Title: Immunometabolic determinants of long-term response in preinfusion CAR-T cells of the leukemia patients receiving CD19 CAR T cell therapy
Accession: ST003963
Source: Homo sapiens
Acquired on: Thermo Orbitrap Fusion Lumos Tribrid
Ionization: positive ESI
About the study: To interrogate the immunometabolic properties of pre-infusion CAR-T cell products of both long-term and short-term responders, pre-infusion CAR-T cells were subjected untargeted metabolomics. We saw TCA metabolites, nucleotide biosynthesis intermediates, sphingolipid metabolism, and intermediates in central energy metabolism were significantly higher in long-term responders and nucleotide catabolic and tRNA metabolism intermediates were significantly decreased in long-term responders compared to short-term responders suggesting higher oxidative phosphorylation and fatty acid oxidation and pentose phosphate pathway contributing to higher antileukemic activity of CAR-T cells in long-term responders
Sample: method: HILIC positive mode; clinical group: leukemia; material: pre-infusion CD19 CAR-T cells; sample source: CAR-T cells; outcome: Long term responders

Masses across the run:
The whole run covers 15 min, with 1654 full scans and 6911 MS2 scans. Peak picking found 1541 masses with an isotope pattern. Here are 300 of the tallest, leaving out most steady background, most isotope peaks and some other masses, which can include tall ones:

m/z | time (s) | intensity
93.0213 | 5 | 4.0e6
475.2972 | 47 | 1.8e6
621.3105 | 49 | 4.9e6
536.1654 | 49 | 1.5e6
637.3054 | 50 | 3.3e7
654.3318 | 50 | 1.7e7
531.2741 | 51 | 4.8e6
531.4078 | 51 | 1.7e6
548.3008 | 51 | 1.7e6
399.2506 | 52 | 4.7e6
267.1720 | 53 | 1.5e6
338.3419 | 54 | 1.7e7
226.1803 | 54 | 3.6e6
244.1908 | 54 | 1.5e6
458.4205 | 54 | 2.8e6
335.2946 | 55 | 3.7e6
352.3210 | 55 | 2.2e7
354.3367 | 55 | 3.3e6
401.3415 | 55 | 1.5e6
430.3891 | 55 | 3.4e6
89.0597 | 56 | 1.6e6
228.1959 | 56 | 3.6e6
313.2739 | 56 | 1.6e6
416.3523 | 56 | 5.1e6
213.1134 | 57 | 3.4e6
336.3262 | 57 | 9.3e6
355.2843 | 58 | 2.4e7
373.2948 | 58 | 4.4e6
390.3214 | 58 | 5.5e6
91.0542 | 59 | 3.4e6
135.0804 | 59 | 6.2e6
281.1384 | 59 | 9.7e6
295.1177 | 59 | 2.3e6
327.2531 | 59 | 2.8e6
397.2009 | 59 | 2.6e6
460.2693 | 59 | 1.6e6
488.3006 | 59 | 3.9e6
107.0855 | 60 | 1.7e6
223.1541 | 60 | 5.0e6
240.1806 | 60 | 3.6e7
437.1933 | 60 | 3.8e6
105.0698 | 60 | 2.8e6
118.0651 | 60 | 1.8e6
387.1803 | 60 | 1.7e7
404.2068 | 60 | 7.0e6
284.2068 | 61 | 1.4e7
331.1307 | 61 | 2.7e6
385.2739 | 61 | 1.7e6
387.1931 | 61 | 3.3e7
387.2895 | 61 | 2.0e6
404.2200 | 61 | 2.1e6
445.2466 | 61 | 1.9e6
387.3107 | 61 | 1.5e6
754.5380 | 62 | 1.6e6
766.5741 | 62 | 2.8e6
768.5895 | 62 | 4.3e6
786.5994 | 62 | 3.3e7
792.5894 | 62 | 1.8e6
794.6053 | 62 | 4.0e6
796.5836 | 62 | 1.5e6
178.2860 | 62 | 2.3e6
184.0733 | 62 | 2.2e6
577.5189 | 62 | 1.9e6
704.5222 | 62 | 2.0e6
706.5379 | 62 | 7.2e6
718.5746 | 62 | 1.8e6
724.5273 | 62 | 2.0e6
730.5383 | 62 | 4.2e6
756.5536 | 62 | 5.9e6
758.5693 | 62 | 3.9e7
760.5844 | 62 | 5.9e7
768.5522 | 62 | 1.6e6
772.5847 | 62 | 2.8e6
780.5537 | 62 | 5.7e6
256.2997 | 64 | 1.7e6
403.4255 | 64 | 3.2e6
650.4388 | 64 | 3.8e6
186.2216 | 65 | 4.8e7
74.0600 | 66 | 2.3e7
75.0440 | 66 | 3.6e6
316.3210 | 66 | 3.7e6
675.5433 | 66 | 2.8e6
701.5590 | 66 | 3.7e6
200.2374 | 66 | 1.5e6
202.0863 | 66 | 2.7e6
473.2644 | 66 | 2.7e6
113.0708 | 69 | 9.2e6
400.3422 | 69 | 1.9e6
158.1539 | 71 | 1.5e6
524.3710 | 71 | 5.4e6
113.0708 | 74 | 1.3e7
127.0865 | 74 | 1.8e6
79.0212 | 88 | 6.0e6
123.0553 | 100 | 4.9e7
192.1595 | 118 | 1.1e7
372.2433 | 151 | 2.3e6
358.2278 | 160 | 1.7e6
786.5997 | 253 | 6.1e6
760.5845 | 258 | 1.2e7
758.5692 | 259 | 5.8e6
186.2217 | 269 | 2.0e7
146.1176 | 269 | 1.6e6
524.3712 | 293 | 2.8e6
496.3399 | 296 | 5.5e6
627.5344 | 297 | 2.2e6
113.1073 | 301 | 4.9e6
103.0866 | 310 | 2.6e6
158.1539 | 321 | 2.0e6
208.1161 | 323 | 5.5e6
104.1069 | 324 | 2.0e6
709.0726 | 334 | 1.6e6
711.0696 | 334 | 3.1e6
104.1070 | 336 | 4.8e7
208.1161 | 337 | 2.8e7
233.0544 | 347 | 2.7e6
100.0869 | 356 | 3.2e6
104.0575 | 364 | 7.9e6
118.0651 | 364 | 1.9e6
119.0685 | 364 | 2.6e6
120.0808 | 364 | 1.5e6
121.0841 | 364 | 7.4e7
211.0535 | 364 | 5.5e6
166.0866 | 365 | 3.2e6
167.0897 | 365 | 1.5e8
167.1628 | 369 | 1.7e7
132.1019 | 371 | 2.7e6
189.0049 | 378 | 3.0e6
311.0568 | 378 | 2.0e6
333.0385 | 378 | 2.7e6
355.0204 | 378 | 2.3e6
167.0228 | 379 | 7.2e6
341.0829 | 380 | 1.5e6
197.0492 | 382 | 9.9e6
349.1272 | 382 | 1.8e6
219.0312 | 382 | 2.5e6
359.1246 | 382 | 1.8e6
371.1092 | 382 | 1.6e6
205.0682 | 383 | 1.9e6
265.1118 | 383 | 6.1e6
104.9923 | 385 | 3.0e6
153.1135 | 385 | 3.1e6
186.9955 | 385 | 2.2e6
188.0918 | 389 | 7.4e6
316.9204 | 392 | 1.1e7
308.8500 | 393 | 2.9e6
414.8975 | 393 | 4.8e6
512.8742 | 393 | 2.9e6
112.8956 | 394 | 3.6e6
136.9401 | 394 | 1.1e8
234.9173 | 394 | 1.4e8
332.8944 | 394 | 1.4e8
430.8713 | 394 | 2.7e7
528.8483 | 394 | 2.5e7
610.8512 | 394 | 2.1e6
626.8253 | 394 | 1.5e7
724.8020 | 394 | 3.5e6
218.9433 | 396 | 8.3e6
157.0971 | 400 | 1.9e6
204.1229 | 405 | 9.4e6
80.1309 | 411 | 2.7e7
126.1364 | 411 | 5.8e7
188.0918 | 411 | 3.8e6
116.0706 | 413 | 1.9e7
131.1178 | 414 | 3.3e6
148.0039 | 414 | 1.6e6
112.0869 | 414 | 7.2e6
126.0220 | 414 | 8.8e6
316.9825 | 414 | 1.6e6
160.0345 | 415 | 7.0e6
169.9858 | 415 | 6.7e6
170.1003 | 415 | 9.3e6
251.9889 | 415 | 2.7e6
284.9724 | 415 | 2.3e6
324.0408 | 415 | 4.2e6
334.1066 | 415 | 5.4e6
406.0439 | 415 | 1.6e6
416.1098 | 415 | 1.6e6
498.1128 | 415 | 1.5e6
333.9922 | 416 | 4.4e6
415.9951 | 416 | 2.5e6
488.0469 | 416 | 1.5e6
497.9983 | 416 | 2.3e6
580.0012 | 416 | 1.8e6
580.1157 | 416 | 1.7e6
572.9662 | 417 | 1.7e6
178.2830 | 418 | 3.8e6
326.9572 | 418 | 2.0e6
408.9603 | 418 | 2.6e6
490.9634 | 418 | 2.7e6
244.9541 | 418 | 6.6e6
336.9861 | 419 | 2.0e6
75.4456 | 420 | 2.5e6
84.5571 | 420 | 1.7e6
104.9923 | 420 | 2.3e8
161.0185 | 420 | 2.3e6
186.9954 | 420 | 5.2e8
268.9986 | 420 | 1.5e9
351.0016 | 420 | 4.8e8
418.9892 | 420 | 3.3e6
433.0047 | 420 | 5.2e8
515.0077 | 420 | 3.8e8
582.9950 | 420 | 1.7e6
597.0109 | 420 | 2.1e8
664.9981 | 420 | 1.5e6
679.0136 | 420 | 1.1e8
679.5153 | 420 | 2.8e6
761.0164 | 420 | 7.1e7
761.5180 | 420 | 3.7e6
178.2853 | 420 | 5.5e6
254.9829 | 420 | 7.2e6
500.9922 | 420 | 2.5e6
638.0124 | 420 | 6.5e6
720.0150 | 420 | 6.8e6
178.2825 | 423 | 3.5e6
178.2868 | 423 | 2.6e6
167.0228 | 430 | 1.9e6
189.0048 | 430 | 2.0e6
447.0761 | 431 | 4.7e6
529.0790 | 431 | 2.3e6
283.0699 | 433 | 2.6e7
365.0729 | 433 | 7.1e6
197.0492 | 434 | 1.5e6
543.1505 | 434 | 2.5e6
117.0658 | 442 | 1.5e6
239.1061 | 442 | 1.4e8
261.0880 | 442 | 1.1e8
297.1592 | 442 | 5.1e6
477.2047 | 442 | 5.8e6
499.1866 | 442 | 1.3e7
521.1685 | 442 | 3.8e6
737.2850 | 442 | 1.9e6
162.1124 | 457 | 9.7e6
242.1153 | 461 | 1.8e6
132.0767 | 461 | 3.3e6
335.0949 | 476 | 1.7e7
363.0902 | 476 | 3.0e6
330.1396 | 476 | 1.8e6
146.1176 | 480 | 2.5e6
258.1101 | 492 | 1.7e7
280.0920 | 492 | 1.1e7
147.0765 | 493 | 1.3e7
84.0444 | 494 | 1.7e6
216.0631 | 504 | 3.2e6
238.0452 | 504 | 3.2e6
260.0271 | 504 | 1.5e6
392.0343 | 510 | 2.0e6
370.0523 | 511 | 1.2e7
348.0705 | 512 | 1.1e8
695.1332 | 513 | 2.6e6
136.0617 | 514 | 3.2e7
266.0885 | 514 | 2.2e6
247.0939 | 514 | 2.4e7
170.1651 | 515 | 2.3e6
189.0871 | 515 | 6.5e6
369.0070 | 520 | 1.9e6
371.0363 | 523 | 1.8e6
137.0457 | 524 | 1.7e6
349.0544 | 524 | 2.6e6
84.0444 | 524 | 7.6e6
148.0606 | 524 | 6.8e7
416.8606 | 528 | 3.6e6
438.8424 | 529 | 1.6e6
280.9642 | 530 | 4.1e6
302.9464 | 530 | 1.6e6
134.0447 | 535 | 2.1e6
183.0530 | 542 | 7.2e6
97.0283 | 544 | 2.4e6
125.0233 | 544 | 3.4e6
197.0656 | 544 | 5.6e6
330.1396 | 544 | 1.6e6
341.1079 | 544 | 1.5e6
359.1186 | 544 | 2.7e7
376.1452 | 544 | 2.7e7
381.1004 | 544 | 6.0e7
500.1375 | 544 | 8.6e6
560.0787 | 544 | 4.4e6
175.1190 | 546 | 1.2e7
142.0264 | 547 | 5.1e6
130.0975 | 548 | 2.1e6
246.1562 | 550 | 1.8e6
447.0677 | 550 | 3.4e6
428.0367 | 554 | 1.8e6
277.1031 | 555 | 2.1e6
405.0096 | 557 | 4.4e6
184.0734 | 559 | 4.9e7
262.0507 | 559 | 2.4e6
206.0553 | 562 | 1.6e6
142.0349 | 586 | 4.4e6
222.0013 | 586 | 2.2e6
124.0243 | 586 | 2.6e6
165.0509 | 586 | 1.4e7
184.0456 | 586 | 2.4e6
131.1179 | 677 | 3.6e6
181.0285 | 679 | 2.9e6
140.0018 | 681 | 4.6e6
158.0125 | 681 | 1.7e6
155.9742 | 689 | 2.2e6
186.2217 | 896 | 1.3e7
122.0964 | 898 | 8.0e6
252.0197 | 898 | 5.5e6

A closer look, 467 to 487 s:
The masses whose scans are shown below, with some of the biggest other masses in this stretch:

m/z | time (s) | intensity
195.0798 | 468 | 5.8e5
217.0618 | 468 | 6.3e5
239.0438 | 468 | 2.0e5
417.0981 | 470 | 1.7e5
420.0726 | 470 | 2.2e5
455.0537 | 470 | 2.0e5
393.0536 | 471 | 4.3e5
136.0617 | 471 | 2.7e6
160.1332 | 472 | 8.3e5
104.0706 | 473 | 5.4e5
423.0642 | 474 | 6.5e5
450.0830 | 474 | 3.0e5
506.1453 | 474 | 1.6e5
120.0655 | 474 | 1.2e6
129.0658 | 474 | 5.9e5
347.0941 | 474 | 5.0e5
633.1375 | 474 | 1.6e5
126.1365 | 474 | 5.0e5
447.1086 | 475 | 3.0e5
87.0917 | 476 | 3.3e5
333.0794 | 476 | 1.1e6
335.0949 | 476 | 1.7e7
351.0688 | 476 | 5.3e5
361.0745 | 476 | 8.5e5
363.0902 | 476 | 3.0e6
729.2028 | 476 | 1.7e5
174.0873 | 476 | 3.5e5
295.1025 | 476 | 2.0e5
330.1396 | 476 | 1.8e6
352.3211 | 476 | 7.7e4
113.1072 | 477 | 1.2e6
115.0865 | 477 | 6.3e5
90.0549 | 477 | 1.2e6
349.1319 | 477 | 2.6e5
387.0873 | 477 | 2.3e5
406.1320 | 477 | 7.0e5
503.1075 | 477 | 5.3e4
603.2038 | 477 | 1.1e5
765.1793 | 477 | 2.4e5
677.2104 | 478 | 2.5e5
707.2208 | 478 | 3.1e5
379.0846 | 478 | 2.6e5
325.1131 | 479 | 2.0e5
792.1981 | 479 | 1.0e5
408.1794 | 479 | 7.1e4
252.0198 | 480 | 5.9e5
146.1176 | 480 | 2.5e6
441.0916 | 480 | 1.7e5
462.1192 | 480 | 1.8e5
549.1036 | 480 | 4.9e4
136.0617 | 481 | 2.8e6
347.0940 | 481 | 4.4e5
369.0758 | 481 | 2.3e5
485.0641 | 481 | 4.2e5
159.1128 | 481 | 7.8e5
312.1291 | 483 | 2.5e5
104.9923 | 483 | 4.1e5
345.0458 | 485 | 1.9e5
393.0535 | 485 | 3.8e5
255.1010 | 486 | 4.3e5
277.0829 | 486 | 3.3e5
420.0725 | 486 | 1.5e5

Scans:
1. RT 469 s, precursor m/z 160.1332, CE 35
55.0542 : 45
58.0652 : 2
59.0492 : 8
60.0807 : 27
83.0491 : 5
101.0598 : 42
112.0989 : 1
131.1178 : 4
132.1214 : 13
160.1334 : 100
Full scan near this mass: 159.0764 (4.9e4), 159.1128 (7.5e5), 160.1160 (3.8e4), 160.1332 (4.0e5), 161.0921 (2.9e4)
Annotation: The ion is C8H18NO2+.
Annotated peaks: 160.1334: C8H18NO2+ precursor; 101.0598: C5H9O2+ (C3H9N lost); 83.0491: C5H7O+; 60.0807: C3H10N+; 59.0492: C3H7O+; 58.0652: C3H8N+; 55.0542: C4H7+

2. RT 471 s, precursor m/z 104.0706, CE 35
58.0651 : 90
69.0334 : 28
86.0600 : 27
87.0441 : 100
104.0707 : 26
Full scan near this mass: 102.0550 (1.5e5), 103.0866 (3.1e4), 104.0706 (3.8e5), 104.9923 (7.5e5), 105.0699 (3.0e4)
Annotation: Likely formula C4H9NO2 ([M+H]+, ion C4H10NO2+).
Possible structures for C4H9NO2 [M+H]+ (probability): gamma-Aminobutyric acid, NCCCC(=O)O, p=0.39; other, p=0.61
Annotated peaks: 104.0707: C4H10NO2+ precursor; 87.0441: C4H7O2+ (NH3 lost); 86.0600: C4H8NO+ (H2O lost); 69.0334: C4H5O+ (H2O + NH3 lost); 58.0651: C3H8N+ (CH2O2 lost)

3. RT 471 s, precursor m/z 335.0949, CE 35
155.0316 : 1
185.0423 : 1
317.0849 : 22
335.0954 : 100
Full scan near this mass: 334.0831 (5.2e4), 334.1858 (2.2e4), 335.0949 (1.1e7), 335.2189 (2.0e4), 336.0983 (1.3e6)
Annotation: Likely formula C11H20O10 ([M+Na]+, ion C11H20NaO10+).
Possible structures for C11H20O10 [M+Na]+ (probability): Gaxilose, O=CC(O)C(O)C(CO)OC1OC(CO)C(O)C(O)C1O, p=0.20; 2-O-b-Galactopyranosyl-xylose, OCC1OC(OC2C(O)OCC(O)C2O)C(O)C(O)C1O, p=0.11; Galactose-beta-1,4-xylose, OCC1OC(OC2COC(O)C(O)C2O)C(O)C(O)C1O, p=0.09; beta-Gal-(1->3)-Ara, OCC1OC(OC2C(O)COC(O)C2O)C(O)C(O)C1O, p=0.08; other, p=0.52
Annotated peaks: 335.0954: C11H20NaO10+ precursor; 317.0849: C11H18NaO9+ (H2O lost); 185.0423: C6H10NaO5+

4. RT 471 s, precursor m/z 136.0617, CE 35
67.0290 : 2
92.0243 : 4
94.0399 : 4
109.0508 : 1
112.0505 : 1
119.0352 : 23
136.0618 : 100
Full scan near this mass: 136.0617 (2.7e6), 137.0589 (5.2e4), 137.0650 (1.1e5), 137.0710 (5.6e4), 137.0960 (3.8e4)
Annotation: C5H5N5, seen as [M+H]+. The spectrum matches Adenine, Nc1ncnc2[nH]cnc12 (MSI level 2).
Annotated peaks: 136.0618: C5H6N5+ precursor; 119.0352: C5H3N4+ (NH3 lost); 109.0508: C4H5N4+ (HCN lost); 94.0399: C4H4N3+ (CH2N2 lost); 92.0243: C4H2N3+ (CH4N2 lost); 67.0290: C3H3N2+ (C2H3N3 lost)

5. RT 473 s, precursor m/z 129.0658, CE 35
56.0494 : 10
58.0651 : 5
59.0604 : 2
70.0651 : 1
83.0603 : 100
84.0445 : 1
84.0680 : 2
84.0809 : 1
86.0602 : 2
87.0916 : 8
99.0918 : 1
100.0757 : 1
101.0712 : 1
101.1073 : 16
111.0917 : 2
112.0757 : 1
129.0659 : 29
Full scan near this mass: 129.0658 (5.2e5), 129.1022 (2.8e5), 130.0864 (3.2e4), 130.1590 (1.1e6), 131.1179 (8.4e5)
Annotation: The ion is C5H9N2O2+. Class: Carboxylic acids and derivatives.
Annotated peaks: 129.0659: C5H9N2O2+ precursor; 83.0603: C4H7N2+ (CH2O2 lost); 58.0651: C3H8N+ (C2HNO2 lost); 56.0494: C3H6N+ (C2H3NO2 lost)

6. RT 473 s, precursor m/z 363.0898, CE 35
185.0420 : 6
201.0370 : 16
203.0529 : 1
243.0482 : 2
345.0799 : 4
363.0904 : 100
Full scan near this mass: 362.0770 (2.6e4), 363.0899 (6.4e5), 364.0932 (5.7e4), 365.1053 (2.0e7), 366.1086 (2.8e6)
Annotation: Likely formula C12H20O11 ([M+Na]+, ion C12H20NaO11+).
Possible structures for C12H20O11 [M+Na]+ (probability): lactobiono-1,5-lactone, O=C1OC(CO)C(OC2OC(CO)C(O)C(O)C2O)C(O)C1O, p=0.35; CC1OC(O)(OC2C(=O)OC(C(O)CO)C2O)C(O)C(O)C1O, p=0.04; other, p=0.61
Annotated peaks: 363.0904: C12H20NaO11+ precursor; 345.0799: C12H18NaO10+ (H2O lost); 243.0482: C8H12NaO7+; 203.0529: C6H12NaO6+; 201.0370: C6H10NaO6+; 185.0420: C6H10NaO5+

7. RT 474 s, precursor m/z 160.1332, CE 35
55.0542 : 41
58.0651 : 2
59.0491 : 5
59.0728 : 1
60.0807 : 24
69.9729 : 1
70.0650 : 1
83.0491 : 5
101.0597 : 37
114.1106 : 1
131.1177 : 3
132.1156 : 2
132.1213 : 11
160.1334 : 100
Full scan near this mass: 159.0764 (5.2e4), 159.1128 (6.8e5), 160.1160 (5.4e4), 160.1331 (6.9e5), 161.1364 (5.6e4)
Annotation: The ion is C8H18NO2+.
Annotated peaks: 160.1334: C8H18NO2+ precursor; 101.0597: C5H9O2+ (C3H9N lost); 83.0491: C5H7O+; 60.0807: C3H10N+; 59.0491: C3H7O+; 55.0542: C4H7+

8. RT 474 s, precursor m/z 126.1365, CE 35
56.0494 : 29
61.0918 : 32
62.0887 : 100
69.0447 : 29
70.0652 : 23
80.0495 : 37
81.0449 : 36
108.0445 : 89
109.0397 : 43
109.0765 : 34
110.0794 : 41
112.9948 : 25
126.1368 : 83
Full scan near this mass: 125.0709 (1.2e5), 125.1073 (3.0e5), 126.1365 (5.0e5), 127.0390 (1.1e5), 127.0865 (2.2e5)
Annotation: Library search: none. Formula: undetermined.

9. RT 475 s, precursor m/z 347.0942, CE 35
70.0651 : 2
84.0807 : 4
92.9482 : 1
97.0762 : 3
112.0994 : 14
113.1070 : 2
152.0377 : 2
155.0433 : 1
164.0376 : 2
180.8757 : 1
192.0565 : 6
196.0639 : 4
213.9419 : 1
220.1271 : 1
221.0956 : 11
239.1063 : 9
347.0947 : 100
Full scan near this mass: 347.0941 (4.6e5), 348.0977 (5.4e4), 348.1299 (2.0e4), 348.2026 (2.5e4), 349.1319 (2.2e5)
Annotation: Likely formula C10H22N2O7S2 ([M+H]+, ion C10H23N2O7S2+). Class: Diazinanes.
Possible structures for C10H22N2O7S2 [M+H]+ (probability): O=S(=O)(O)CCOCCN1CCN(CCS(=O)(=O)O)CC1 (in silico), p=0.21; O=S(=O)(O)CCOS(=O)(=O)CCN1CCN(CCO)CC1, p=0.05; other, p=0.74
Annotated peaks: 347.0947: C10H23N2O7S2+ precursor; 239.1063: C8H19N2O4S+; 221.0956: C8H17N2O3S+; 196.0639: C6H14NO4S+; 164.0376: C5H10NO3S+; 152.0377: C4H10NO3S+; 113.1070: C6H13N2+; 97.0762: C5H9N2+; 84.0807: C5H10N+; 70.0651: C4H8N+

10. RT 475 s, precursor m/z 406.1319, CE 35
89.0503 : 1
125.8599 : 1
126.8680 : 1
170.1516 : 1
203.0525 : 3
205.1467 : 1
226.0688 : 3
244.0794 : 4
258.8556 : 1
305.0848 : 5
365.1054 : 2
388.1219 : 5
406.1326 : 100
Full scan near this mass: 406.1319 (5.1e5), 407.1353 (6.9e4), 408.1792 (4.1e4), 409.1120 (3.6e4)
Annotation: Level 3: C14H25NO11 | [M+Na]+ | Gal.beta.1-4GlcNAc or isomer | C1(O)OC(CO)C(OC2OC(CO)C(O)C(O)C2O)C(O)C1NC(C)=O.
Annotated peaks: 406.1326: C14H25NNaO11+ precursor; 388.1219: C14H23NNaO10+ (H2O lost); 305.0848: C10H18NaO9+; 244.0794: C8H15NNaO6+; 226.0688: C8H13NNaO5+; 203.0525: C6H12NaO6+

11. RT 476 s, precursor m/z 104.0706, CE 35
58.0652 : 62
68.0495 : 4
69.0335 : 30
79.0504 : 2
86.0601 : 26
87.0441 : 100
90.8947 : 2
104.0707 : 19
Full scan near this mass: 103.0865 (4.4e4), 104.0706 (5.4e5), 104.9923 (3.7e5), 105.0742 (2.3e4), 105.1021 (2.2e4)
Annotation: The ion is C4H10NO2+.
Annotated peaks: 104.0707: C4H10NO2+ precursor; 87.0441: C4H7O2+ (NH3 lost); 86.0601: C4H8NO+ (H2O lost); 69.0335: C4H5O+ (H2O + NH3 lost); 58.0652: C3H8N+ (CH2O2 lost)

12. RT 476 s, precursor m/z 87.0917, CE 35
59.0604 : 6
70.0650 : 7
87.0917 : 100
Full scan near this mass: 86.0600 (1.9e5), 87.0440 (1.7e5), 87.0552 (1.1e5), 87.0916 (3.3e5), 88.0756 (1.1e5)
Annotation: Tentatively Piperazine, C1CNCCN1 or a related isomer (C4H10N2, [M+H]+).
Possible structures for C4H10N2 [M+H]+ (probability): Piperazine, C1CNCCN1, p=0.47; other, p=0.53
Annotated peaks: 87.0917: C4H11N2+ precursor; 70.0650: C4H8N+ (NH3 lost); 59.0604: C2H7N2+ (C2H4 lost)

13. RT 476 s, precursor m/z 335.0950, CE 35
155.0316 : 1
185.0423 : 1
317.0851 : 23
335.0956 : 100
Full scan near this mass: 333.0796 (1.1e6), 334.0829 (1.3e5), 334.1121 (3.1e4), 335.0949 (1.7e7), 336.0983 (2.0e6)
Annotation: Likely formula C11H20O10 ([M+Na]+, ion C11H20NaO10+).
Possible structures for C11H20O10 [M+Na]+ (probability): Gaxilose, O=CC(O)C(O)C(CO)OC1OC(CO)C(O)C(O)C1O, p=0.20; 2-O-b-Galactopyranosyl-xylose, OCC1OC(OC2C(O)OCC(O)C2O)C(O)C(O)C1O, p=0.11; Galactose-beta-1,4-xylose, OCC1OC(OC2COC(O)C(O)C2O)C(O)C(O)C1O, p=0.09; beta-Gal-(1->3)-Ara, OCC1OC(OC2C(O)COC(O)C2O)C(O)C(O)C1O, p=0.08; other, p=0.52
Annotated peaks: 335.0956: C11H20NaO10+ precursor; 317.0851: C11H18NaO9+ (H2O lost); 185.0423: C6H10NaO5+

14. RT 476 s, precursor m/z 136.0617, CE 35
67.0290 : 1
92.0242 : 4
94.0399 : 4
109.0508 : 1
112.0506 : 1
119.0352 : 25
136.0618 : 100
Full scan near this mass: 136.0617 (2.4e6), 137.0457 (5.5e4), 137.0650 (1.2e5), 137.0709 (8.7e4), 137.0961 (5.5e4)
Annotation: Putatively Adenine (C5H5N5, [M+H]+): Nc1ncnc2[nH]cnc12 No standard was run, so an isomer is possible.
Annotated peaks: 136.0618: C5H6N5+ precursor; 119.0352: C5H3N4+ (NH3 lost); 109.0508: C4H5N4+ (HCN lost); 94.0399: C4H4N3+ (CH2N2 lost); 92.0242: C4H2N3+ (CH4N2 lost); 67.0290: C3H3N2+ (C2H3N3 lost)

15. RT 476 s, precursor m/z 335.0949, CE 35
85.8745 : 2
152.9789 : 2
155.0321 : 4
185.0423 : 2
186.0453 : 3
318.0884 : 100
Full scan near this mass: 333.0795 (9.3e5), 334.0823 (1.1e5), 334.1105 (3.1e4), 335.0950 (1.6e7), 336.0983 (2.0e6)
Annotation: The ion is C11H20NaO10+. This ion alone may not settle the call. Some main peaks are unassigned, so the spectrum may be mixed.

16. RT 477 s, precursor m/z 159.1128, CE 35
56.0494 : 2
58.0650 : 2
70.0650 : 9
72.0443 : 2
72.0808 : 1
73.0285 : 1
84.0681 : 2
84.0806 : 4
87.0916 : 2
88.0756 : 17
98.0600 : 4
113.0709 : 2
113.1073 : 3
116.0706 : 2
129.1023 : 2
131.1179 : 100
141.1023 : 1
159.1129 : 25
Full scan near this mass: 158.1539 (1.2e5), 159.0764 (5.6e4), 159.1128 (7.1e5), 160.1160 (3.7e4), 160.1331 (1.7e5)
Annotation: Likely 4-(2-hydroxyethyl)piperazine-1-carbaldehyde, O=CN1CCN(CCO)CC1 (C7H14N2O2, [M+H]+). Class: Diazinanes.
Possible structures for C7H14N2O2 [M+H]+ (probability): 4-(2-hydroxyethyl)piperazine-1-carbaldehyde, O=CN1CCN(CCO)CC1, p=0.74; 1-(2-hydroxyethyl)-3-methylpiperazin-2-one, CC1NCCN(CCO)C1=O, p=0.03; other, p=0.23
Annotated peaks: 159.1129: C7H15N2O2+ precursor; 131.1179: C6H15N2O+ (CO lost); 98.0600: C5H8NO+ (C2H7NO lost); 88.0756: C4H10NO+ (C3H5NO lost); 70.0650: C4H8N+ (C3H7NO2 lost)

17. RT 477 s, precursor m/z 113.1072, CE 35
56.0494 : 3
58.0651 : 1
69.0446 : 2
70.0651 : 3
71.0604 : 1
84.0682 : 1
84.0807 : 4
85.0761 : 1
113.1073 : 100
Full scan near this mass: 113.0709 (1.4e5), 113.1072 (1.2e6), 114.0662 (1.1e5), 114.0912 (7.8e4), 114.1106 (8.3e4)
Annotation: Level 2: 1,4-Diazabicyclo[2.2.2]octane | C6H12N2 | [M+H]+ | C1CN2CCN1CC2 Regioisomers cannot be ruled out by MS2. Compound class: Organoheterocyclic compounds / Diazinanes.
Annotated peaks: 113.1073: C6H13N2+ precursor; 84.0807: C5H10N+ (CH3N lost); 70.0651: C4H8N+ (C2H5N lost); 58.0651: C3H8N+ (C3H5N lost); 56.0494: C3H6N+ (C3H7N lost)

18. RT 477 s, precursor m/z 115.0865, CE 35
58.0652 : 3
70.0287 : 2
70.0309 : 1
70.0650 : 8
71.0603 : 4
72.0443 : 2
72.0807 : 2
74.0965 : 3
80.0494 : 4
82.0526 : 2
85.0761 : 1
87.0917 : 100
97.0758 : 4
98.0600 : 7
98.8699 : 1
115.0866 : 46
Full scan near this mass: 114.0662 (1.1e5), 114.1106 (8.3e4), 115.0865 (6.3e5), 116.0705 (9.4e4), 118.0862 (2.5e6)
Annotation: Likely formula C5H10N2O ([M+H]+, ion C5H11N2O+).
Possible structures for C5H10N2O [M+H]+ (probability): 1-piperazinecarboxaldehyde, O=CN1CCNCC1, p=0.24; other, p=0.76
Annotated peaks: 115.0866: C5H11N2O+ precursor; 98.0600: C5H8NO+ (NH3 lost); 87.0917: C4H11N2+ (CO lost); 71.0603: C3H7N2+ (C2H4O lost); 70.0650: C4H8N+ (CH3NO lost)

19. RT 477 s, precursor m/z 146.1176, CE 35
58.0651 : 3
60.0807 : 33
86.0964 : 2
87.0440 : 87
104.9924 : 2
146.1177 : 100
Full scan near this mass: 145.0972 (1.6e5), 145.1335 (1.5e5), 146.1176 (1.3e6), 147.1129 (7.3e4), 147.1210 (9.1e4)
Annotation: The ion is C7H16NO2+.
Annotated peaks: 146.1177: C7H16NO2+ precursor; 87.0440: C4H7O2+ (C3H9N lost); 60.0807: C3H10N+ (C4H6O2 lost)

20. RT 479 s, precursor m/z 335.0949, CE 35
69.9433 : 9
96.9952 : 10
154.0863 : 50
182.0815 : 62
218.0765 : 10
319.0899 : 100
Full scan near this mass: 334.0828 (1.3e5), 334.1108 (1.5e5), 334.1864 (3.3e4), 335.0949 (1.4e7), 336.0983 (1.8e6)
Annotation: The ion is C11H20NaO10+. This ion alone may not settle the call. Some main peaks are unassigned, so the spectrum may be mixed.

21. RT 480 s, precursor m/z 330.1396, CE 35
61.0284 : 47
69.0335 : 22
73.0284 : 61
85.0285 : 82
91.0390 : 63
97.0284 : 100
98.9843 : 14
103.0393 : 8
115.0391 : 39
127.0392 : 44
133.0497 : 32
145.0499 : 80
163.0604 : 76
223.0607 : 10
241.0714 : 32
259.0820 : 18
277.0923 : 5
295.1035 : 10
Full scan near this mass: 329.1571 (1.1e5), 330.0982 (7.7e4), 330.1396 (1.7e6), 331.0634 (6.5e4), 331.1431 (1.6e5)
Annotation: Comes out with scan 3, and together they fit one molecule, C11H20O10, as [M+Na]+ there and [M+NH4]+ here. That would make the ion C11H24NO10+.
Possible structures for C11H20O10 [M+NH4]+ (probability): Vicianose, OC1COC(OCC2OC(O)C(O)C(O)C2O)C(O)C1O, p=0.14; Glcp-(1<->1)-Xylp, OCC1OC(OC2OCC(O)C(O)C2O)C(O)C(O)C1O, p=0.07; Galactose-beta-1,4-xylose, OCC1OC(OC2COC(O)C(O)C2O)C(O)C(O)C1O, p=0.07; sambubiose, OCC1OC(O)C(OC2OCC(O)C(O)C2O)C(O)C1O, p=0.04; beta-Gal-(1->3)-Ara, OCC1OC(OC2C(O)COC(O)C2O)C(O)C(O)C1O, p=0.04; other, p=0.64
Annotated peaks: 277.0923: C11H17O8+ (2 H2O + NH3 lost); 259.0820: C11H15O7+; 241.0714: C11H13O6+; 163.0604: C6H11O5+; 145.0499: C6H9O4+; 133.0497: C5H9O4+; 127.0392: C6H7O3+; 115.0391: C5H7O3+; 103.0393: C4H7O3+; 97.0284: C5H5O2+; 91.0390: C3H7O3+; 85.0285: C4H5O2+; 73.0284: C3H5O2+; 69.0335: C4H5O+; 61.0284: C2H5O2+

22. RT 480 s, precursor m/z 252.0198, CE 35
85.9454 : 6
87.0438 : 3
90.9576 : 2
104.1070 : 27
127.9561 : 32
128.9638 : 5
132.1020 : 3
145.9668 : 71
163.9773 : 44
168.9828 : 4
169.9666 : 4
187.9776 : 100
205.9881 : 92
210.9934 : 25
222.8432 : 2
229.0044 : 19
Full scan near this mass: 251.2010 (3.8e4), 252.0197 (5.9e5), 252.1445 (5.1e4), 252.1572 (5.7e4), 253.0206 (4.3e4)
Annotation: Likely inorganic or metal-containing ion.

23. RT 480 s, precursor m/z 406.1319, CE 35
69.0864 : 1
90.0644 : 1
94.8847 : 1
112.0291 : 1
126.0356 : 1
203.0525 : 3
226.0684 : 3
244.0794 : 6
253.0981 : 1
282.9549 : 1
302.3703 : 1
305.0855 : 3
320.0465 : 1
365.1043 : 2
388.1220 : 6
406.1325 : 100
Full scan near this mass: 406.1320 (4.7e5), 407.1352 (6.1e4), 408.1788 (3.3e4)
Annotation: Tentatively Gal.beta.1-4GlcNAc, CC(=O)NC1C(O)OC(CO)C(OC2OC(CO)C(O)C(O)C2O)C1O or a related isomer (C14H25NO11, [M+Na]+). Class: Organooxygen compounds.
Annotated peaks: 406.1325: C14H25NNaO11+ precursor; 388.1220: C14H23NNaO10+ (H2O lost); 244.0794: C8H15NNaO6+; 226.0684: C8H13NNaO5+; 203.0525: C6H12NaO6+

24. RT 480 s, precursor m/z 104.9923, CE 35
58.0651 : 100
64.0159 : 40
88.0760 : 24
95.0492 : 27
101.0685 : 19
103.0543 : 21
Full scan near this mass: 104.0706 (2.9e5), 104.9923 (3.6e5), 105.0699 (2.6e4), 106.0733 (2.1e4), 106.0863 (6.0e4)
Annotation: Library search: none. Formula: undetermined.

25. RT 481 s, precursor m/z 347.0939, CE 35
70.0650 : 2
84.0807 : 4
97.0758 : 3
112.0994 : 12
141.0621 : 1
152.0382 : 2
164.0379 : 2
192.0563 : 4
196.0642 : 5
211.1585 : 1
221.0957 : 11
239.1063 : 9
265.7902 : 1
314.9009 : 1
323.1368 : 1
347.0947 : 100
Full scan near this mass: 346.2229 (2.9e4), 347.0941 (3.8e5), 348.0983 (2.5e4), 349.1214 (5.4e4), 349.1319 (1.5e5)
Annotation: Likely formula C10H22N2O7S2 ([M+H]+, ion C10H23N2O7S2+). Class: Diazinanes.
Possible structures for C10H22N2O7S2 [M+H]+ (probability): O=S(=O)(O)CCOCCN1CCN(CCS(=O)(=O)O)CC1 (in silico), p=0.21; O=S(=O)(O)CCOS(=O)(=O)CCN1CCN(CCO)CC1, p=0.05; other, p=0.74
Annotated peaks: 347.0947: C10H23N2O7S2+ precursor; 239.1063: C8H19N2O4S+; 221.0957: C8H17N2O3S+; 196.0642: C6H14NO4S+; 164.0379: C5H10NO3S+; 152.0382: C4H10NO3S+; 97.0758: C5H9N2+; 84.0807: C5H10N+; 70.0650: C4H8N+

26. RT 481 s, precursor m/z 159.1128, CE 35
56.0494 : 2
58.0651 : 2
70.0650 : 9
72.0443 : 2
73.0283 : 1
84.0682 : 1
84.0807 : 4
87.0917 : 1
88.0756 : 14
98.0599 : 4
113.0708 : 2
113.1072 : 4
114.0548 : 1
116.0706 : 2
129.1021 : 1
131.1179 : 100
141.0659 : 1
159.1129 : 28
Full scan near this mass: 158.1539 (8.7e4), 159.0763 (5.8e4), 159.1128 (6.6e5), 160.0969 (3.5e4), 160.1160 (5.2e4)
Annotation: Likely 4-(2-hydroxyethyl)piperazine-1-carbaldehyde, O=CN1CCN(CCO)CC1 (C7H14N2O2, [M+H]+). Class: Diazinanes.
Possible structures for C7H14N2O2 [M+H]+ (probability): 4-(2-hydroxyethyl)piperazine-1-carbaldehyde, O=CN1CCN(CCO)CC1, p=0.74; 1-(2-hydroxyethyl)-3-methylpiperazin-2-one, CC1NCCN(CCO)C1=O, p=0.03; other, p=0.23
Annotated peaks: 159.1129: C7H15N2O2+ precursor; 131.1179: C6H15N2O+ (CO lost); 98.0599: C5H8NO+ (C2H7NO lost); 88.0756: C4H10NO+ (C3H5NO lost); 70.0650: C4H8N+ (C3H7NO2 lost)

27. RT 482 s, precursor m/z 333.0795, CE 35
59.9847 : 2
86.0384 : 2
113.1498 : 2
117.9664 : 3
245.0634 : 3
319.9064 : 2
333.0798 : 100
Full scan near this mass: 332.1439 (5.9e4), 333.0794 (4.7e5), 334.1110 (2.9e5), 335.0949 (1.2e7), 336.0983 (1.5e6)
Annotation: Ion formula probably C11H18NaO10+. This scan alone may not settle the call.

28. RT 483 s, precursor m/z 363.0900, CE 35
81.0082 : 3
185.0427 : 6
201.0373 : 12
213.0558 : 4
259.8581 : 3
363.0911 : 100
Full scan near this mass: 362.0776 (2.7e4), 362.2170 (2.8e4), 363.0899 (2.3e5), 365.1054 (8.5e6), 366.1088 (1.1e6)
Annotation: Ion formula probably C12H20NaO11+.
Possible structures for C12H20O11 [M+Na]+ (probability): OCC(O)C1OC(O)C(OC2OC(CO)C(O)C(O)C2O)=C1O, p=0.35; O=C1C(C(O)CO)OC(O)C1OC1OC(CO)C(O)C(O)C1O, p=0.06; other, p=0.59
Annotated peaks: 363.0911: C12H20NaO11+ precursor; 201.0373: C6H10NaO6+; 185.0427: C6H10NaO5+

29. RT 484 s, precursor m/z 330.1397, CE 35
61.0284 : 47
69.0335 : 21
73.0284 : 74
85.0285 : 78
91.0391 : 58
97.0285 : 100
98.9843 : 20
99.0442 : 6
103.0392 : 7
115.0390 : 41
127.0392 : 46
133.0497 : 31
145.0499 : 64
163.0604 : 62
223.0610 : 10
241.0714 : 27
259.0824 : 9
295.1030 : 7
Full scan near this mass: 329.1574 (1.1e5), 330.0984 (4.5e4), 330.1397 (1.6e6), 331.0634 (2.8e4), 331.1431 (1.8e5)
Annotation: This mass peaks at the same time as that of scan 3, and the two masses fit one molecule, C11H20O10, as [M+Na]+ there and [M+NH4]+ here. That would make the ion C11H24NO10+.
Possible structures for C11H20O10 [M+NH4]+ (probability): Vicianose, OC1COC(OCC2OC(O)C(O)C(O)C2O)C(O)C1O, p=0.14; Glcp-(1<->1)-Xylp, OCC1OC(OC2OCC(O)C(O)C2O)C(O)C(O)C1O, p=0.07; Galactose-beta-1,4-xylose, OCC1OC(OC2COC(O)C(O)C2O)C(O)C(O)C1O, p=0.07; sambubiose, OCC1OC(O)C(OC2OCC(O)C(O)C2O)C(O)C1O, p=0.04; beta-Gal-(1->3)-Ara, OCC1OC(OC2C(O)COC(O)C2O)C(O)C(O)C1O, p=0.04; other, p=0.64
Annotated peaks: 295.1030: C11H19O9+ (H2O + NH3 lost); 241.0714: C11H13O6+; 163.0604: C6H11O5+; 145.0499: C6H9O4+; 133.0497: C5H9O4+; 127.0392: C6H7O3+; 115.0390: C5H7O3+; 103.0392: C4H7O3+; 99.0442: C5H7O2+; 97.0285: C5H5O2+; 91.0391: C3H7O3+; 85.0285: C4H5O2+; 73.0284: C3H5O2+; 69.0335: C4H5O+; 61.0284: C2H5O2+

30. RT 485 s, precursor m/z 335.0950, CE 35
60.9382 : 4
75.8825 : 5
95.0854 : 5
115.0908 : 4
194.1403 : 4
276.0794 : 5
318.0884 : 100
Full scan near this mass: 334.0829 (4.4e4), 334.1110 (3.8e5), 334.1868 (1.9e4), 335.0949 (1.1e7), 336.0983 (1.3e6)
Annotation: The ion is C11H20NaO10+. This ion alone may not settle the call. Some main peaks are unassigned, so the spectrum may be mixed.

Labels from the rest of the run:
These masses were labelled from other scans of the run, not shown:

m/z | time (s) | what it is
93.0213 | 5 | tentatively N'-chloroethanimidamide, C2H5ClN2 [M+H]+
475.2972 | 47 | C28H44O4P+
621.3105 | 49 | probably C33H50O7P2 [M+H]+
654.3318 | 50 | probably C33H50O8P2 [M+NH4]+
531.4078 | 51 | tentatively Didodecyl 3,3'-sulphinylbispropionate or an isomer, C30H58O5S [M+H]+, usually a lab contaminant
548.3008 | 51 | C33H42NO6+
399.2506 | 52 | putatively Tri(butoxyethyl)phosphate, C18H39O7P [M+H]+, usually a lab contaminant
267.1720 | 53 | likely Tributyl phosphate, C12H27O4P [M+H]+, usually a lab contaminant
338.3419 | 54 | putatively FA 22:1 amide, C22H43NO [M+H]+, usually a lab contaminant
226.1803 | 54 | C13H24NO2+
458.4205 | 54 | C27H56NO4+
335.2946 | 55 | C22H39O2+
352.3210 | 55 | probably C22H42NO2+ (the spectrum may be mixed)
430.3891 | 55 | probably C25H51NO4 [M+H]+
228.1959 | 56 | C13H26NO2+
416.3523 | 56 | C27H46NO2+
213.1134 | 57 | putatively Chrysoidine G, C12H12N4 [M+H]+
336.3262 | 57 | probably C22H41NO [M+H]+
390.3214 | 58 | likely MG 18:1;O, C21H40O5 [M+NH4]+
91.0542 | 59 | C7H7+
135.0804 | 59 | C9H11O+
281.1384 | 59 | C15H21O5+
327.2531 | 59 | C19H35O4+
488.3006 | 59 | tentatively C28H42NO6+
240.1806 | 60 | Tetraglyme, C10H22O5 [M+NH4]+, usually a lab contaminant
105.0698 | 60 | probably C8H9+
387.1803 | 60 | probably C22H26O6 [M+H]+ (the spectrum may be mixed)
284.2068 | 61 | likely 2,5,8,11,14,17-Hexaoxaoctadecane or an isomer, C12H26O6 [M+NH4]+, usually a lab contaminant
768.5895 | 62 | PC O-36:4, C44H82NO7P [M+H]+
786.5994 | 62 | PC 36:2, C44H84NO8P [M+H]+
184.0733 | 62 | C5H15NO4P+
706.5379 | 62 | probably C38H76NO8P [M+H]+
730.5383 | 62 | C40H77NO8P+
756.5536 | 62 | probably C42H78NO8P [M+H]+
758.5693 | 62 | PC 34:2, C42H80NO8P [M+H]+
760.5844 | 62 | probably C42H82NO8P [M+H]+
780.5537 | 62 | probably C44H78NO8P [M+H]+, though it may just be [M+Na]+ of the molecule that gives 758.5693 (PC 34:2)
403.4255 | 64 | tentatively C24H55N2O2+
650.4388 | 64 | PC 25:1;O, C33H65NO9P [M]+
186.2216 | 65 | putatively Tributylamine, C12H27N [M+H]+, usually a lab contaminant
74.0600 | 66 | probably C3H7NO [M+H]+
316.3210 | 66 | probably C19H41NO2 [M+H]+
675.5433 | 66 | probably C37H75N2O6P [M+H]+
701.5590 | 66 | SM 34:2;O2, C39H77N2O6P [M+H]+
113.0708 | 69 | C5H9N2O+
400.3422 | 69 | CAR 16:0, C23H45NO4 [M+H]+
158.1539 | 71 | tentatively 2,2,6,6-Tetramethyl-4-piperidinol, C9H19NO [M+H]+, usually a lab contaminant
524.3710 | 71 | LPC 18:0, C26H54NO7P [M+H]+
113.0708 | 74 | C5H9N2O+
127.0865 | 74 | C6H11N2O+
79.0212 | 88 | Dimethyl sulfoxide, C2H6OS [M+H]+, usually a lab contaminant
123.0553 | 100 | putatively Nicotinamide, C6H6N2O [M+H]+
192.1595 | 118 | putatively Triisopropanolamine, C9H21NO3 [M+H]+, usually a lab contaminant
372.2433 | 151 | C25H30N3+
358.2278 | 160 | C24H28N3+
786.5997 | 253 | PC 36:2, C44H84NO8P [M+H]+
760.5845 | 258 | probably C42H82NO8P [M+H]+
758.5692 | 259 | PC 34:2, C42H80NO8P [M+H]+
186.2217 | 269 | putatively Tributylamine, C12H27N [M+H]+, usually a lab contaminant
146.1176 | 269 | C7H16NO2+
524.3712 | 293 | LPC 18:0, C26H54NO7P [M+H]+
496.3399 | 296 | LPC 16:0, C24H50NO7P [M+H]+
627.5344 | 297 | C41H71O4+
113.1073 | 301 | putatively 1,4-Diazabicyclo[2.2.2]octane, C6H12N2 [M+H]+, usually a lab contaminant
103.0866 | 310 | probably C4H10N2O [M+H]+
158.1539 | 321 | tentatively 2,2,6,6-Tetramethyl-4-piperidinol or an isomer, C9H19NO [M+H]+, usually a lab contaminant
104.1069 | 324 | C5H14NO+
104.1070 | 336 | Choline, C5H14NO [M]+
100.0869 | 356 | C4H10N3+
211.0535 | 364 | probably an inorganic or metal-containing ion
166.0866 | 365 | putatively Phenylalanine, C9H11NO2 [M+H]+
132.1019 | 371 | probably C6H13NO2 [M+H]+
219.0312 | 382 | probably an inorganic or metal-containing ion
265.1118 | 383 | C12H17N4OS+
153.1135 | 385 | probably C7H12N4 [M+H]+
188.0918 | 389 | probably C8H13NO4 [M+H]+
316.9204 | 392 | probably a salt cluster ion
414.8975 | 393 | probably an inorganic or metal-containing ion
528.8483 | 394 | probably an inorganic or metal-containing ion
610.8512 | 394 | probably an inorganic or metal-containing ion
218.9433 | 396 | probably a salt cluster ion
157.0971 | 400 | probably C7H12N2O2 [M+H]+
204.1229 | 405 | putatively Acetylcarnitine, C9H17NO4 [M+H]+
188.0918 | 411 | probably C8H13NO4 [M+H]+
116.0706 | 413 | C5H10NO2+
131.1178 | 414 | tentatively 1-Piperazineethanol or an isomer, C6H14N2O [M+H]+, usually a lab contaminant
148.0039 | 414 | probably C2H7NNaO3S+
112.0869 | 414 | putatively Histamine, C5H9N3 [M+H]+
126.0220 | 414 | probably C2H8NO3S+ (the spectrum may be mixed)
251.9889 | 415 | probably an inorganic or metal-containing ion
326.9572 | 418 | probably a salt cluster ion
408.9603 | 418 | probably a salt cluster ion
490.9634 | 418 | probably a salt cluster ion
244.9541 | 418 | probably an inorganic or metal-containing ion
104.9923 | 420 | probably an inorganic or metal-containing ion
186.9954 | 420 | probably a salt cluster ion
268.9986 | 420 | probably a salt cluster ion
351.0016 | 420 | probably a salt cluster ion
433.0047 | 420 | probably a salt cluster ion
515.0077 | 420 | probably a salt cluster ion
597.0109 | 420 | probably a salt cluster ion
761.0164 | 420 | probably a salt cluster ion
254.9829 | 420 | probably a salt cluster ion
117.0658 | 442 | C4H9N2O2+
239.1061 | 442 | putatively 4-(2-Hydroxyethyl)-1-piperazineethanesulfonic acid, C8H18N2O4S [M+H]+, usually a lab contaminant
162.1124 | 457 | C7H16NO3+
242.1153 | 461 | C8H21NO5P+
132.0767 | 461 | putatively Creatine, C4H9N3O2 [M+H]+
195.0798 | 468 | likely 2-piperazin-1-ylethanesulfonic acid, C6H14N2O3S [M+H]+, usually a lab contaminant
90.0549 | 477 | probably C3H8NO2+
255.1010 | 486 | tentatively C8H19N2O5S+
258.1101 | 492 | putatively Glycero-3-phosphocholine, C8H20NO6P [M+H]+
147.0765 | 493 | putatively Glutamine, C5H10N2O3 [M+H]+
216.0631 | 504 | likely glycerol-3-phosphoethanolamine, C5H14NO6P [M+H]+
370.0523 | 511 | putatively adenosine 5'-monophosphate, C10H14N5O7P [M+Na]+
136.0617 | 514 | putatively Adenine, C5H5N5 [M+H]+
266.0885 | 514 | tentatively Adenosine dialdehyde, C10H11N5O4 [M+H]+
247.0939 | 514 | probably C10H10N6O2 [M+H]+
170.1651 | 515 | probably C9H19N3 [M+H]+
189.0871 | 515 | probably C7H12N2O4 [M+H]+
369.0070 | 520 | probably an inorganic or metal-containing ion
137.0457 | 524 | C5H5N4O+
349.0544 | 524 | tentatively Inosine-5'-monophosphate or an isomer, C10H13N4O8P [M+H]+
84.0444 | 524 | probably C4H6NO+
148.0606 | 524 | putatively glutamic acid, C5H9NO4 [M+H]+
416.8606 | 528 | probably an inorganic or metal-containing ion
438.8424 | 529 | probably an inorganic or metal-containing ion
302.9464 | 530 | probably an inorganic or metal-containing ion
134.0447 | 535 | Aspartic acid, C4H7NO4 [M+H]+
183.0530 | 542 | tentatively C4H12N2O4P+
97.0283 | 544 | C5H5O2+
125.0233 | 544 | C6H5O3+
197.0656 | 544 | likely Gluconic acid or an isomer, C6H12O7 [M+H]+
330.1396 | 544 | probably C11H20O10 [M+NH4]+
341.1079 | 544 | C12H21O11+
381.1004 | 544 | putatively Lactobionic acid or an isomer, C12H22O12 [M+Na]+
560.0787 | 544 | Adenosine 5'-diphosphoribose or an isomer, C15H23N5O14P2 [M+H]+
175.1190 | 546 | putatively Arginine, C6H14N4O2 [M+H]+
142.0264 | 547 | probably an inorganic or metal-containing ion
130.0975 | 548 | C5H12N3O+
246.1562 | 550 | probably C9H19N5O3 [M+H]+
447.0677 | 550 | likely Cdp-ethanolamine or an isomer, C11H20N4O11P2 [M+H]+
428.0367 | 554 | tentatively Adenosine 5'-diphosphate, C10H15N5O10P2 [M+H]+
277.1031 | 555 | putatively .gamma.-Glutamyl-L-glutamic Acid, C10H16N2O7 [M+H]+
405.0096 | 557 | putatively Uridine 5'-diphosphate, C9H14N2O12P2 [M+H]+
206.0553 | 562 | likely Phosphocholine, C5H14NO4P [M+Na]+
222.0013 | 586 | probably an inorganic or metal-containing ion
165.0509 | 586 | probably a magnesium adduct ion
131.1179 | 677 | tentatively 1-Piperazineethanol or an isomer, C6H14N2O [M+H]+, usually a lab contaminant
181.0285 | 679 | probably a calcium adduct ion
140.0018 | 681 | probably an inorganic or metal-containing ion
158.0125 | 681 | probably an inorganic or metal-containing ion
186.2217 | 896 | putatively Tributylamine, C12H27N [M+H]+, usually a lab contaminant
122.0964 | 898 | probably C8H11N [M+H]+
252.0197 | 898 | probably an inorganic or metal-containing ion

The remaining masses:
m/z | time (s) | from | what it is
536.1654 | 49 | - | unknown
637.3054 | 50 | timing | probably [M+H]+ of the molecule that gives 654.3318 (C33H50O8P2)
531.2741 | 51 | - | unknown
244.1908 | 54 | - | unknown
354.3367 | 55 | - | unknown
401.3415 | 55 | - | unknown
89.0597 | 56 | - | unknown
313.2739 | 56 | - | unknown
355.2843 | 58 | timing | probably [M+H-H2O]+ of the molecule that gives 390.3214 (likely MG 18:1;O)
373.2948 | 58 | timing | probably [M+H]+ of the molecule that gives 390.3214 (likely MG 18:1;O)
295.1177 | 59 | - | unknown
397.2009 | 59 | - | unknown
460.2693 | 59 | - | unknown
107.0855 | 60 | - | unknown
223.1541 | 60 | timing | probably [M+H]+ of the molecule that gives 240.1806 (Tetraglyme), usually a lab contaminant
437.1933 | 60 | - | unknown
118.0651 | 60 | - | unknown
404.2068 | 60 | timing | probably [M+NH4]+ of the molecule that gives 387.1803 (C22H26O6)
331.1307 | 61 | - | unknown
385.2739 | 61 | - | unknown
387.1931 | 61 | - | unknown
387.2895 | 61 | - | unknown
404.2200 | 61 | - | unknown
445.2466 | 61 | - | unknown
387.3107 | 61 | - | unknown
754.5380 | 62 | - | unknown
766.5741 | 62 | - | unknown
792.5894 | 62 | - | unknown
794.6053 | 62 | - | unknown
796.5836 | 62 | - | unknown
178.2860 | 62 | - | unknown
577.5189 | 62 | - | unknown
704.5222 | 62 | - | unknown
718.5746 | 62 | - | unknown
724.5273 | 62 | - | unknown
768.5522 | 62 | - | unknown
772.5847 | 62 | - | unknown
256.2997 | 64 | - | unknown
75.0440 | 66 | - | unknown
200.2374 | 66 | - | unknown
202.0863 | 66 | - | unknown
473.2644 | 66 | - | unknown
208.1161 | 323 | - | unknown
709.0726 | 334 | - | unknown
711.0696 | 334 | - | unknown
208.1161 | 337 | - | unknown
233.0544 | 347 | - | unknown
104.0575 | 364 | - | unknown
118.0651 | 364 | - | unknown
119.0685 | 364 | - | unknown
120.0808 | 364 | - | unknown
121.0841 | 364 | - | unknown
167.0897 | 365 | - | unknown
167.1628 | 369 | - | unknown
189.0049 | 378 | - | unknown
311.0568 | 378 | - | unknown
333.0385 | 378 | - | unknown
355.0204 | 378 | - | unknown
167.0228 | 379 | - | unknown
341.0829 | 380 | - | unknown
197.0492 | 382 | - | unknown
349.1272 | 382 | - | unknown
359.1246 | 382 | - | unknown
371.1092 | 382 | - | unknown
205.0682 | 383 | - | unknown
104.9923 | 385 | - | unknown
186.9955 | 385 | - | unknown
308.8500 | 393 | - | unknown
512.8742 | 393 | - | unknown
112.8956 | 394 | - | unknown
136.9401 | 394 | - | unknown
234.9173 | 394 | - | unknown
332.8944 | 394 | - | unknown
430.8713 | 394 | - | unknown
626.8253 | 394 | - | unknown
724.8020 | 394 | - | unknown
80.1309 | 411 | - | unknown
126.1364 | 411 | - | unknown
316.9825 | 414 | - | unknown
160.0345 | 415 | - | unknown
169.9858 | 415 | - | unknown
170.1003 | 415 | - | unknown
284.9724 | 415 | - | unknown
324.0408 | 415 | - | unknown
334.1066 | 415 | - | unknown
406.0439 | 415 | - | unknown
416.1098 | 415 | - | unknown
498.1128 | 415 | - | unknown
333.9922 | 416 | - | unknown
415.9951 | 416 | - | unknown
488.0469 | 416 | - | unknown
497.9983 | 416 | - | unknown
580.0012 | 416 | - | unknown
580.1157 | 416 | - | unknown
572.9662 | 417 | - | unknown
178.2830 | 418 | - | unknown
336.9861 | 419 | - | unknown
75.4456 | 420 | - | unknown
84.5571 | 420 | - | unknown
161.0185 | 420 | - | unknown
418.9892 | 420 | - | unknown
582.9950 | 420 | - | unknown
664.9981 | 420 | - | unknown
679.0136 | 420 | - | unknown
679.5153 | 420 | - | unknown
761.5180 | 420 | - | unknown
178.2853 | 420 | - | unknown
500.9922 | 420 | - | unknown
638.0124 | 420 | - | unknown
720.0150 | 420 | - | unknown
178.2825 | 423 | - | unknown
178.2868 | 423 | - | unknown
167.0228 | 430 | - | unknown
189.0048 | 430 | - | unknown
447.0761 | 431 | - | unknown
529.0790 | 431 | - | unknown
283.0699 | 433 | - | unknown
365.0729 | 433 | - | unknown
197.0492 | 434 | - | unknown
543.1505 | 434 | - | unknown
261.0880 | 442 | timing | probably [M+Na]+ of the molecule that gives 239.1061 (C8H18N2O4S), usually a lab contaminant
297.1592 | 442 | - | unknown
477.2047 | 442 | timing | probably [2M+H]+ of the molecule that gives 239.1061 (C8H18N2O4S), usually a lab contaminant
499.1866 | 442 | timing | probably [2M+Na]+ of the molecule that gives 239.1061 (C8H18N2O4S), usually a lab contaminant
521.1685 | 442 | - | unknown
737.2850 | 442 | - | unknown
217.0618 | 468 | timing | probably [M+Na]+ of the molecule that gives 195.0798 (likely 2-piperazin-1-ylethanesulfonic acid), usually a lab contaminant
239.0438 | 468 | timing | probably [M+2Na-H]+ of the molecule that gives 195.0798 (likely 2-piperazin-1-ylethanesulfonic acid), usually a lab contaminant
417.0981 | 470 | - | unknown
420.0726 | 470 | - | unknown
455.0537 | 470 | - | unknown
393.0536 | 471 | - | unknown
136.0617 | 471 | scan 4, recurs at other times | putatively Adenine, C5H5N5 [M+H]+ (perhaps background, or a peak's tail)
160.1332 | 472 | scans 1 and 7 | C8H18NO2+
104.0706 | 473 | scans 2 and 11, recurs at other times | probably C4H9NO2 [M+H]+ (perhaps background, or a peak's tail)
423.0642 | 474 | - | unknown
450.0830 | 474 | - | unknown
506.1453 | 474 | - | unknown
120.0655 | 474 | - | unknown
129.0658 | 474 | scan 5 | C5H9N2O2+
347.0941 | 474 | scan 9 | probably C10H22N2O7S2 [M+H]+
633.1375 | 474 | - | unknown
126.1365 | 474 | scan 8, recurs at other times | unknown (perhaps background, or a peak's tail)
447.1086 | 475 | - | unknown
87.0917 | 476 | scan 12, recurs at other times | tentatively Piperazine or an isomer, C4H10N2 [M+H]+ (perhaps background, or a peak's tail)
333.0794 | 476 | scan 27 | tentatively C11H18NaO10+
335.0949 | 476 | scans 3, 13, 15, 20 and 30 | probably C11H20O10 [M+Na]+
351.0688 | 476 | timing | probably [M+K]+ of the molecule that gives 335.0949 (C11H20O10)
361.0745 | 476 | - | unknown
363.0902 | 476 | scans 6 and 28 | probably C12H20O11 [M+Na]+
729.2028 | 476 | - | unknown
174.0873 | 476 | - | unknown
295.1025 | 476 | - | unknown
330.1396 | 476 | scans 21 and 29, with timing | probably [M+NH4]+ of the molecule that gives 335.0949 (C11H20O10)
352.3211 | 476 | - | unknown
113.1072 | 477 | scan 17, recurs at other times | putatively 1,4-Diazabicyclo[2.2.2]octane, C6H12N2 [M+H]+, usually a lab contaminant (perhaps background, or a peak's tail)
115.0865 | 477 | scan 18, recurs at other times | probably C5H10N2O [M+H]+ (perhaps background, or a peak's tail)
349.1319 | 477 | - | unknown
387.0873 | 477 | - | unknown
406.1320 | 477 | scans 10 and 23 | tentatively Gal.beta.1-4GlcNAc or an isomer, C14H25NO11 [M+Na]+
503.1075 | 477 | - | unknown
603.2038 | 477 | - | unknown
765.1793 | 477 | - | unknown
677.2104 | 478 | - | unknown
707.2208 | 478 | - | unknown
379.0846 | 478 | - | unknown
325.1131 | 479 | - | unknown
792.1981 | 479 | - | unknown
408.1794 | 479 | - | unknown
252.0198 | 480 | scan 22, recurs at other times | probably an inorganic or metal-containing ion (perhaps background, or a peak's tail)
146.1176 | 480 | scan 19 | C7H16NO2+
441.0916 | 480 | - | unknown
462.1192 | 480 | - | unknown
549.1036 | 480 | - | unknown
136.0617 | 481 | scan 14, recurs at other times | putatively Adenine, C5H5N5 [M+H]+ (perhaps background, or a peak's tail)
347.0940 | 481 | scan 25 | probably C10H22N2O7S2 [M+H]+
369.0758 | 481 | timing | probably [M+Na]+ of the molecule that gives 347.0940 (C10H22N2O7S2)
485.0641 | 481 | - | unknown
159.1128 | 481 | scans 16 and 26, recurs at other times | likely 4-(2-hydroxyethyl)piperazine-1-carbaldehyde, C7H14N2O2 [M+H]+, usually a lab contaminant (perhaps background, or a peak's tail)
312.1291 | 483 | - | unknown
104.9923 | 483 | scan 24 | unknown
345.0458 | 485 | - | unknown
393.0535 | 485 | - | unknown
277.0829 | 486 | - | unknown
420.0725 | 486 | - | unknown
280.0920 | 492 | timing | probably [M+Na]+ of the molecule that gives 258.1101 (putatively Glycero-3-phosphocholine)
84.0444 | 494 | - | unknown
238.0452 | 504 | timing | probably [M+Na]+ of the molecule that gives 216.0631 (likely glycerol-3-phosphoethanolamine)
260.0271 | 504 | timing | probably [M+2Na-H]+ of the molecule that gives 216.0631 (likely glycerol-3-phosphoethanolamine)
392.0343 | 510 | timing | probably [M+2Na-H]+ of the molecule that gives 370.0523 (putatively adenosine 5'-monophosphate)
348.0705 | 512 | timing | probably [M+H]+ of the molecule that gives 370.0523 (putatively adenosine 5'-monophosphate)
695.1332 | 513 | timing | probably [2M+H]+ of the molecule that gives 370.0523 (putatively adenosine 5'-monophosphate)
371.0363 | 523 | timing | probably [M+Na]+ of the molecule that gives 349.0544 (tentatively Inosine-5'-monophosphate or an isomer)
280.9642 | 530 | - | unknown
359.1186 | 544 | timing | probably [M+H]+ of the molecule that gives 381.1004 (putatively Lactobionic acid or an isomer)
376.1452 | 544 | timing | probably [M+NH4]+ of the molecule that gives 381.1004 (putatively Lactobionic acid or an isomer)
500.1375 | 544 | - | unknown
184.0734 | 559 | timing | probably [M+H]+ of the molecule that gives 206.0553 (likely Phosphocholine)
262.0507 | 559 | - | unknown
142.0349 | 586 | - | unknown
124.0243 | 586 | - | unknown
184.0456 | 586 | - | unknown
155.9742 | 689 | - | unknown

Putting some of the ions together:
- At 50 s, 2 masses probably come from one molecule, C33H50O8P2: 654.3318 [M+NH4]+ and 637.3054 [M+H]+.
- At 58 s, 3 masses probably come from one molecule, likely MG 18:1;O (C21H40O5): 390.3214 [M+NH4]+, 373.2948 [M+H]+ and 355.2843 [M+H-H2O]+.
- At 60 s, 2 masses probably come from one molecule, Tetraglyme (C10H22O5), usually a lab contaminant: 240.1806 [M+NH4]+ and 223.1541 [M+H]+.
- At 60 s, 2 masses probably come from one molecule, C22H26O6: 387.1803 [M+H]+ and 404.2068 [M+NH4]+.
- At 442 s, 4 masses probably come from one molecule, putatively 4-(2-Hydroxyethyl)-1-piperazineethanesulfonic acid (C8H18N2O4S), usually a lab contaminant: 239.1061 [M+H]+, 261.0880 [M+Na]+, 477.2047 [2M+H]+ and 499.1866 [2M+Na]+.
- At 468 s, 3 masses probably come from one molecule, likely 2-piperazin-1-ylethanesulfonic acid (C6H14N2O3S), usually a lab contaminant: 195.0798 [M+H]+, 217.0618 [M+Na]+ and 239.0438 [M+2Na-H]+.
- At 476 s, 3 masses probably come from one molecule, C11H20O10: 335.0949 [M+Na]+, 330.1396 [M+NH4]+ and 351.0688 [M+K]+.
- At 481 s, 2 masses probably come from one molecule, C10H22N2O7S2: 347.0940 [M+H]+ and 369.0758 [M+Na]+.
- At 492 s, 2 masses probably come from one molecule, putatively Glycero-3-phosphocholine (C8H20NO6P): 258.1101 [M+H]+ and 280.0920 [M+Na]+.
- At 504 s, 3 masses probably come from one molecule, likely glycerol-3-phosphoethanolamine (C5H14NO6P): 216.0631 [M+H]+, 238.0452 [M+Na]+ and 260.0271 [M+2Na-H]+.
- At 511 s, 4 masses probably come from one molecule, putatively adenosine 5'-monophosphate (C10H14N5O7P): 370.0523 [M+Na]+, 348.0705 [M+H]+, 392.0343 [M+2Na-H]+ and 695.1332 [2M+H]+.
- At 524 s, 2 masses probably come from one molecule, tentatively Inosine-5'-monophosphate or an isomer (C10H13N4O8P): 349.0544 [M+H]+ and 371.0363 [M+Na]+.
- At 544 s, 3 masses probably come from one molecule, putatively Lactobionic acid or an isomer (C12H22O12): 381.1004 [M+Na]+, 359.1186 [M+H]+ and 376.1452 [M+NH4]+.
- At 562 s, 2 masses probably come from one molecule, likely Phosphocholine (C5H14NO4P): 206.0553 [M+Na]+ and 184.0734 [M+H]+.